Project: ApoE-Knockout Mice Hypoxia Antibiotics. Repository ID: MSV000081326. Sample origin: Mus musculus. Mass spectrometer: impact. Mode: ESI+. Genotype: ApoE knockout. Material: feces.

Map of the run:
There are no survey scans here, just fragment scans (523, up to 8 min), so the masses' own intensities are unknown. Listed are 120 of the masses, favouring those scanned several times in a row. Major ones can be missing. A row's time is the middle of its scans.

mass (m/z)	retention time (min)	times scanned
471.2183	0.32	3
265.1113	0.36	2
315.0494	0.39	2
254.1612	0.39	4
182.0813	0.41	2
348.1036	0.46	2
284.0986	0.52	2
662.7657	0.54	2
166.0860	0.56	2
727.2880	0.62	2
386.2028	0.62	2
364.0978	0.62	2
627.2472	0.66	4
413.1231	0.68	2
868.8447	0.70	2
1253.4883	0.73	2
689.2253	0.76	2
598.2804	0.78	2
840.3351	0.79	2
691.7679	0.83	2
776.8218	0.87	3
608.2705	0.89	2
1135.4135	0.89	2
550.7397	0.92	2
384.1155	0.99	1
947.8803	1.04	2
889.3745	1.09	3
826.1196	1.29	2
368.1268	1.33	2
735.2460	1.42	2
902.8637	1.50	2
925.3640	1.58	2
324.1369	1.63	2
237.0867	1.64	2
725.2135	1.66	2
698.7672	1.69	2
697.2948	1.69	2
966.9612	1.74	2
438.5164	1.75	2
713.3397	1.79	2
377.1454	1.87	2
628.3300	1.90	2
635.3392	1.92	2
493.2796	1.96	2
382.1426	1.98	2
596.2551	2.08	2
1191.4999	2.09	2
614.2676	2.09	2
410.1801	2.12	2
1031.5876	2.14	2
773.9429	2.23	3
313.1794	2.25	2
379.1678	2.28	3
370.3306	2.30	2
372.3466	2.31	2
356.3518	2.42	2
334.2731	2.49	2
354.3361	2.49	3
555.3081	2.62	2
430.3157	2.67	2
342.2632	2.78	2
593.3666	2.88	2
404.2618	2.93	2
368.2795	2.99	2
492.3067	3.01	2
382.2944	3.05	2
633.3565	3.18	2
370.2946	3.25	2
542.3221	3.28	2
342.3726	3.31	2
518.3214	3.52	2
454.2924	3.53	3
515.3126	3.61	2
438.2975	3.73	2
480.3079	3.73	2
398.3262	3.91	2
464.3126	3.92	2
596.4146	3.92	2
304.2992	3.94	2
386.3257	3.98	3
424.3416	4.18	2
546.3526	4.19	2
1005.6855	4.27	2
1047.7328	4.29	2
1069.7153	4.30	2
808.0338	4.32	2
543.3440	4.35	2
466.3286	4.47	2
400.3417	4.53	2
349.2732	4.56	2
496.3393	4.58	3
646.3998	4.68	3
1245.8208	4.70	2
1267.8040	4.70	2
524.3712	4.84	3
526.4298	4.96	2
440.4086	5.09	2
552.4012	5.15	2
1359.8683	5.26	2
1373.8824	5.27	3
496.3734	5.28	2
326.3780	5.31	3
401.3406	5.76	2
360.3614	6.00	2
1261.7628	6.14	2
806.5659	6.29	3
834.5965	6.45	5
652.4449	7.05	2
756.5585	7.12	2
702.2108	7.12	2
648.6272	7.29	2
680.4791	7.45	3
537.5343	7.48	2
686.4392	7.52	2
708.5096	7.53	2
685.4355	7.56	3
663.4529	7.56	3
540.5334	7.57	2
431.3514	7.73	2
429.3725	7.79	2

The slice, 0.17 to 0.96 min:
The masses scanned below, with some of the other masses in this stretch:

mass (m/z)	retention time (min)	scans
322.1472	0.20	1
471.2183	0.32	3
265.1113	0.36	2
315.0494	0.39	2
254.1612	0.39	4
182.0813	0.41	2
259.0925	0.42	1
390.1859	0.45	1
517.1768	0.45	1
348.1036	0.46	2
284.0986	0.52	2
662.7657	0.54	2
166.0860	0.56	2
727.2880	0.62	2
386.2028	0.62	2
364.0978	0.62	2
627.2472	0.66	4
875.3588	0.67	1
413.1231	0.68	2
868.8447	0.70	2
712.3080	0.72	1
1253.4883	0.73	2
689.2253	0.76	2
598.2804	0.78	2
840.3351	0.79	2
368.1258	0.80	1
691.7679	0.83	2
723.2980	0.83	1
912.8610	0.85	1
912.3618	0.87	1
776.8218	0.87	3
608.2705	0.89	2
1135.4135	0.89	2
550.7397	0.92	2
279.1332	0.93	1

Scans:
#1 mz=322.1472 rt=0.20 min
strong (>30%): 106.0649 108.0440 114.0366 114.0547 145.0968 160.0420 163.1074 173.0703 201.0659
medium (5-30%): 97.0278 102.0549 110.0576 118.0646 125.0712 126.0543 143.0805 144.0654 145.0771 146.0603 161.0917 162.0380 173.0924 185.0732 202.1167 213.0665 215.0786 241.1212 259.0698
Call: Low-mass fragments fit 173.0924 C7H13N2O3+, 163.1074 C6H15N2O3+, 161.0917 C6H13N2O3+, 145.0968 C6H13N2O2+, 144.0654 C6H10NO3+, 125.0712 C6H9N2O+, 118.0646 C8H8N+, 114.0547 C5H8NO2+, 108.0440 C6H6NO+, 106.0649 C7H8N+, 102.0549 C4H8NO2+.

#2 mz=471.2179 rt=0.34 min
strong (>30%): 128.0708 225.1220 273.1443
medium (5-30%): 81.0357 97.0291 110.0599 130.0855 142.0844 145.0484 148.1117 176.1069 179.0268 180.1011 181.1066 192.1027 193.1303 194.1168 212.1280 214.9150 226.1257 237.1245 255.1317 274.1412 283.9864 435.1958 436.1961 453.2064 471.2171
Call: Composition C18H35N2O12+; not identified further.
Peak assignments:
  471.2171 C18H35N2O12+ precursor
  453.2064 C18H33N2O11+ (loss of H2O)
  435.1958 C18H31N2O10+ (loss of 2 H2O)
  273.1443 C12H21N2O5+
  212.1280 C11H18NO3+
  194.1168 C11H16NO2+
  181.1066 C7H17O5+
  180.1011 C10H14NO2+
  176.1069 C11H14NO+
  148.1117 C10H14N+
  145.0484 C6H9O4+
  130.0855 C6H12NO2+
  128.0708 C6H10NO2+
  110.0599 C6H8NO+
  97.0291 C5H5O2+

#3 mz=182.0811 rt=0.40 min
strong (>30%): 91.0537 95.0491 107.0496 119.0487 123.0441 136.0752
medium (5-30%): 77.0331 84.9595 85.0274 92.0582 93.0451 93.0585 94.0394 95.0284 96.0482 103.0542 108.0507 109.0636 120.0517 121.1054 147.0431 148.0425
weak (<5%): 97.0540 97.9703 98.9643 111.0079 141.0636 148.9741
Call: [M+H]+ of C9H11NO3, probably Tyrosine, NC(Cc1ccc(O)cc1)C(=O)O.
Peak assignments:
  147.0431 C9H7O2+ (loss of H2O + NH3)
  136.0752 C8H10NO+ tyrosine immonium
  123.0441 C7H7O2+ (loss of C2H5NO)
  119.0487 C8H7O+ (loss of CH5NO2)
  111.0079 C5H3O3+ (loss of C4H9N)
  107.0496 C7H7O+ hydroxybenzyl
  103.0542 C8H7+ (loss of CH5NO3)
  95.0491 C6H7O+ (loss of C3H5NO2)
  91.0537 C7H7+ benzyl/tropylium
  85.0274 C4H5O2+ (loss of C5H7NO)
Ranked candidates for C9H11NO3 [M+H]+:
  Tyrosine, NC(Cc1ccc(O)cc1)C(=O)O, p=84%
  other, p=16%

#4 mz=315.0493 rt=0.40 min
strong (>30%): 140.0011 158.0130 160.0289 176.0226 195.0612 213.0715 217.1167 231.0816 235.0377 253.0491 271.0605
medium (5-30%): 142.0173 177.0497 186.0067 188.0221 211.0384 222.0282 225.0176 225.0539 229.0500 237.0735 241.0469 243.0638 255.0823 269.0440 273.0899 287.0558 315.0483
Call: Composition C16H11O7+; not identified further. A better scan would help confirm this. Some main peaks are unassigned, so the spectrum may be mixed.

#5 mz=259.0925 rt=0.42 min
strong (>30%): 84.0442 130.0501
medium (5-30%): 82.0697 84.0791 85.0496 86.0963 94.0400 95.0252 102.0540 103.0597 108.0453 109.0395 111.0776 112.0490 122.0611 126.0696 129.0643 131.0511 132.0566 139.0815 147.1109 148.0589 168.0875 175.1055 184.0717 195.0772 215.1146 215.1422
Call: Tentative composition C10H15N2O6+.
Peak assignments:
  130.0501 C5H8NO3+
  109.0395 C5H5N2O+
  102.0540 C4H8NO2+
  86.0963 C5H12N+
  84.0442 C4H6NO+

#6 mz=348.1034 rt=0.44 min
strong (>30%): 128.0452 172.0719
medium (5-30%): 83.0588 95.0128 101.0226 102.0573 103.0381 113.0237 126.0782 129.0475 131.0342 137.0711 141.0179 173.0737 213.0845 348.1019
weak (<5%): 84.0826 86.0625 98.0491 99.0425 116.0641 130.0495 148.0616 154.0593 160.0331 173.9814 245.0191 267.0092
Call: Likely Cc1ncc([N+](=O)[O-])n1CCOC1OC(C(=O)O)C(O)C(O)C1O or a close isomer (C12H17N3O9, [M+H]+).
Peak assignments:
  348.1019 C12H18N3O9+ precursor
  172.0719 C6H10N3O3+
  141.0179 C6H5O4+
  137.0711 C7H9N2O+
  131.0342 C5H7O4+
  128.0452 C4H6N3O2+
  113.0237 C5H5O3+
  103.0381 C4H7O3+
  101.0226 C4H5O3+
  95.0128 C5H3O2+

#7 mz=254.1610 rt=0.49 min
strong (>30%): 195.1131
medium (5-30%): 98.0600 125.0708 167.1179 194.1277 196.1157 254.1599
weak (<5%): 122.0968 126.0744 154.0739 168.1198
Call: Tentatively Verpacamide A, NC(N)=NCCCC1NC(=O)C2CCCN2C1=O or a related isomer (C11H19N5O2, [M+H]+). Class: Carboxylic acids and derivatives.
Peak assignments:
  254.1599 C11H20N5O2+ precursor
  195.1131 C10H15N2O2+ (loss of CH5N3)
  194.1277 C10H16N3O+ (loss of CH4N2O)
  167.1179 C9H15N2O+ (loss of C2H5N3O)
  125.0708 C6H9N2O+
  98.0600 C5H8NO+

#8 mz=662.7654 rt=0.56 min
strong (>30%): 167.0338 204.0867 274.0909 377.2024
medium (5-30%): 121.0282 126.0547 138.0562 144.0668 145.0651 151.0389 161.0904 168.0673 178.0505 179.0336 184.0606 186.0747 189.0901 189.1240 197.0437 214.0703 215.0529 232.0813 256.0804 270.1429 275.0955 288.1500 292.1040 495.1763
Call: Low-mass fragments fit 126.0547 C6H8NO2+.

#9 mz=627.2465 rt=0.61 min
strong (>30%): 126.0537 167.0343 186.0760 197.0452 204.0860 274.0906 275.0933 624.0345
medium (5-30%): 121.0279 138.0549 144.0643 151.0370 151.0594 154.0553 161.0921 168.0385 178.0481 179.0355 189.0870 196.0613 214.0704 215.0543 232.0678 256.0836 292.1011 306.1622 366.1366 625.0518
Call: Low-mass fragments fit 161.0921 C6H13N2O3+, 138.0549 C7H8NO2+.

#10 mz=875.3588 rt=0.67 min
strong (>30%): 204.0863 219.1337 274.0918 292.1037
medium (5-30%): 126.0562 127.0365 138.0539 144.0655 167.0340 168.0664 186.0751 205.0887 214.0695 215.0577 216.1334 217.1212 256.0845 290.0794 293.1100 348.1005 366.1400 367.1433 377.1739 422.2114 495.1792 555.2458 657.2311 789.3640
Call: Tentative composition C34H59N4O22+.
Peak assignments:
  657.2311 C20H41N4O20+
  377.1739 C24H25O4+
  274.0918 C11H16NO7+
  256.0845 C14H12N2O3+•
  219.1337 C9H19N2O4+
  217.1212 C14H17O2+
  216.1334 C9H18N3O3+
  214.0695 C7H10N4O4+•
  204.0863 C8H14NO5+
  186.0751 C8H12NO4+
  144.0655 C6H10NO3+
  138.0539 C7H8NO2+

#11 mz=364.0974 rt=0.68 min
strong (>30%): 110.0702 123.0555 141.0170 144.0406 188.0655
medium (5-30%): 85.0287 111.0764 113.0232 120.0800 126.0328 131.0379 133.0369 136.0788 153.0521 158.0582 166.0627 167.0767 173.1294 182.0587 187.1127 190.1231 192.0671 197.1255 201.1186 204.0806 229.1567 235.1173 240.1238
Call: Ion C12H18N3O10+, likely [M+H]+ of C12H17N3O10; structure open. Class: Organooxygen compounds. A better scan would help confirm this.
Peak assignments:
  188.0655 C6H10N3O4+
  166.0627 C9H10O3+•
  153.0521 C6H7N3O2+•
  144.0406 C4H6N3O3+
  141.0170 C4H3N3O3+•
  123.0555 C6H7N2O+
  120.0800 C8H10N+
  113.0232 C5H5O3+
  110.0702 C5H8N3+
  85.0287 C4H5O2+
Ranked candidates for C12H17N3O10 [M+H]+:
  O=C(O)C1OC(OCCn2c([N+](=O)[O-])cnc2CO)C(O)C(O)C1O, p=43%
  O=C(O)C1OC(OCc2ncc([N+](=O)[O-])n2CCO)C(O)C(O)C1O (in silico), p=7%
  other, p=50%

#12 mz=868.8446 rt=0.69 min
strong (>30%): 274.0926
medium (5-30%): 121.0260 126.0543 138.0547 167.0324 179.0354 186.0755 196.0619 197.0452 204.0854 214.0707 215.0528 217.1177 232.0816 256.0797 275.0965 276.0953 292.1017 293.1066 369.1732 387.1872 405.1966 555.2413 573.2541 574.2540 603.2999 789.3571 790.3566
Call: Low-mass fragments fit 138.0547 C7H8NO2+, 126.0543 C6H8NO2+.

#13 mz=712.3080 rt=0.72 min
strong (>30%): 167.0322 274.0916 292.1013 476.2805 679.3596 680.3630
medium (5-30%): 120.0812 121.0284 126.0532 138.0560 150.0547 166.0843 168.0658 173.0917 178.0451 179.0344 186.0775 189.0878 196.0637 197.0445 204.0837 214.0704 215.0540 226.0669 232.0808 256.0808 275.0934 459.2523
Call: Low-mass fragments fit 173.0917 C7H13N2O3+, 168.0658 C8H10NO3+.

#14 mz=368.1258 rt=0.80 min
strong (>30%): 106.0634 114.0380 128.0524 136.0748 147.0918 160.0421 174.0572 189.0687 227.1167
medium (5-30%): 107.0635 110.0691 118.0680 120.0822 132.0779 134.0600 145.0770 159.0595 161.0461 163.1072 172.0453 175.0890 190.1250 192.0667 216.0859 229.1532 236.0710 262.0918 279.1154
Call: Ion C16H22N3O5S+, likely [M+H]+ of C16H21N3O5S; structure open. Class: Carboxylic acids and derivatives.
Peak assignments:
  279.1154 C14H19N2O2S+ (loss of C2H3NO3)
  227.1167 C14H15N2O+
  216.0859 C9H14NO5+
  175.0890 C7H15N2OS+
  174.0572 C7H12NO2S+
  163.1072 C6H15N2O3+
  160.0421 C6H10NO2S+
  147.0918 C9H11N2+
  136.0748 C8H10NO+
  134.0600 C8H8NO+
  128.0524 C6H10NS+
  118.0680 C5H12NS+
  114.0380 C5H8NS+
  107.0635 C3H11N2S+
Ranked candidates for C16H21N3O5S [M+H]+:
  CC1(C)SC(C(NC(=O)C(N)c2ccccc2)C(=O)O)NC1C(=O)O, p=48%
  other, p=52%

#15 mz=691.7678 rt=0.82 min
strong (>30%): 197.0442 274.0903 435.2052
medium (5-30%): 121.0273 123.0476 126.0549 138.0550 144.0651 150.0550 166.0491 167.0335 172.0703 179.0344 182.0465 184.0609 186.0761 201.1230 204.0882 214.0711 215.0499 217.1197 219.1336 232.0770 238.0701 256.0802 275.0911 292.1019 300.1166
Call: Low-mass fragments fit 144.0651 C6H10NO3+, 138.0550 C7H8NO2+, 126.0549 C6H8NO2+.

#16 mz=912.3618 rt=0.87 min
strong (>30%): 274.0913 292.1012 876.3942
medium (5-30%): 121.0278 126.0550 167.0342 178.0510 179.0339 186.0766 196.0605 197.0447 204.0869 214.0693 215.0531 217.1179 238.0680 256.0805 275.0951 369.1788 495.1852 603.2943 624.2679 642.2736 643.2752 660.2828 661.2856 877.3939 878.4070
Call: Low-mass fragments fit 126.0550 C6H8NO2+, 121.0278 C7H5O2+.

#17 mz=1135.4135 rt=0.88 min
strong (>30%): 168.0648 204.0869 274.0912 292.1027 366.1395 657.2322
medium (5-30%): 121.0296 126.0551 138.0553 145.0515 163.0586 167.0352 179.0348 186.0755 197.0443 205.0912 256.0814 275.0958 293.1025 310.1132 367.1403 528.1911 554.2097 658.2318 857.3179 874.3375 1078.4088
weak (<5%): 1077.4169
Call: Low-mass fragments fit 138.0553 C7H8NO2+, 126.0551 C6H8NO2+.

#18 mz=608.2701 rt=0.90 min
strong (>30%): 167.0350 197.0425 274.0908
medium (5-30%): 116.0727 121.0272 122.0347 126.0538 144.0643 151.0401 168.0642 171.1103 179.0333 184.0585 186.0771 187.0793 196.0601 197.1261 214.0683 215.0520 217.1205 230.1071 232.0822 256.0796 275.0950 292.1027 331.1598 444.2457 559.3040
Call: Low-mass fragments fit 122.0347 C5H4N3O+.

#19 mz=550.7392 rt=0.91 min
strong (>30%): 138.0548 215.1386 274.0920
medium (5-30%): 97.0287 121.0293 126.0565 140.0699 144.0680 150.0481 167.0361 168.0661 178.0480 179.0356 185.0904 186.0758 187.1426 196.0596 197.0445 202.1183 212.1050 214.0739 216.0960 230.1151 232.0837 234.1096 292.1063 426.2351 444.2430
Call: Low-mass fragments fit 138.0548 C7H8NO2+, 97.0287 C5H5O2+.

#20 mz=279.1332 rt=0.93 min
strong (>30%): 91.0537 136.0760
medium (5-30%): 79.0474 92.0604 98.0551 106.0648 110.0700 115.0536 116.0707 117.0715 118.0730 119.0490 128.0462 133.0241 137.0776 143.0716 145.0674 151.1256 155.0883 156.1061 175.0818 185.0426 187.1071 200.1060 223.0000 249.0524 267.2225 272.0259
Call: Ion C14H19N2O4+, likely [M+H]+ of C14H18N2O4; structure open.
Peak assignments:
  200.1060 C13H14NO+ (loss of CH5NO3)
  187.1071 C8H15N2O3+ (loss of C6H4O)
  136.0760 C8H10NO+
  133.0241 C3H5N2O4+
  119.0490 C8H7O+
  116.0707 C5H10NO2+
  115.0536 C9H7+
  106.0648 C7H8N+
  91.0537 C7H7+

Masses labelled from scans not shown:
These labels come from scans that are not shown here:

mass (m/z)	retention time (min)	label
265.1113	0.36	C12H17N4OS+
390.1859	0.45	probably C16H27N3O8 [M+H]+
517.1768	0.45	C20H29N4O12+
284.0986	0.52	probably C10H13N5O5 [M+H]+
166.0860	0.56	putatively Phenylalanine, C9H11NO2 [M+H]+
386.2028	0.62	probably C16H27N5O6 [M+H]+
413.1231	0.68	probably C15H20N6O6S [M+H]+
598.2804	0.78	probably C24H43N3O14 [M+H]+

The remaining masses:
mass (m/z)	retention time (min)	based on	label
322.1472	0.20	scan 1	unknown
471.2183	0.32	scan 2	C18H35N2O12+
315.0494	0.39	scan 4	probably C16H11O7+ (the spectrum may be mixed)
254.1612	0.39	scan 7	tentatively Verpacamide A or an isomer, C11H19N5O2 [M+H]+
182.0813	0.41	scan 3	likely Tyrosine, C9H11NO3 [M+H]+
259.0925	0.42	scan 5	tentatively C10H15N2O6+
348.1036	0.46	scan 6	likely Cc1ncc([N+](=O)[O-])n1CCOC1OC(C(=O)O)C(O)C(O)C1O or an isomer, C12H17N3O9 [M+H]+
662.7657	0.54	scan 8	unknown
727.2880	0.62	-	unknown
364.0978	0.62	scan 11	probably C12H17N3O10 [M+H]+
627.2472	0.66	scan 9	unknown
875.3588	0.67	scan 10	tentatively C34H59N4O22+
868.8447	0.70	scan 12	unknown
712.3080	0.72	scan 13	unknown
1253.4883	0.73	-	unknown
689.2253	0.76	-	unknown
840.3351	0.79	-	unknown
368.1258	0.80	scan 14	probably C16H21N3O5S [M+H]+
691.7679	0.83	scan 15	unknown
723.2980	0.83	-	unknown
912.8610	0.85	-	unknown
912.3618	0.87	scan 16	unknown
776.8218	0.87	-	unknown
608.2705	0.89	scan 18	unknown
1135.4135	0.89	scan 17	unknown
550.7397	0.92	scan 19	unknown
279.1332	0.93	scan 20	probably C14H18N2O4 [M+H]+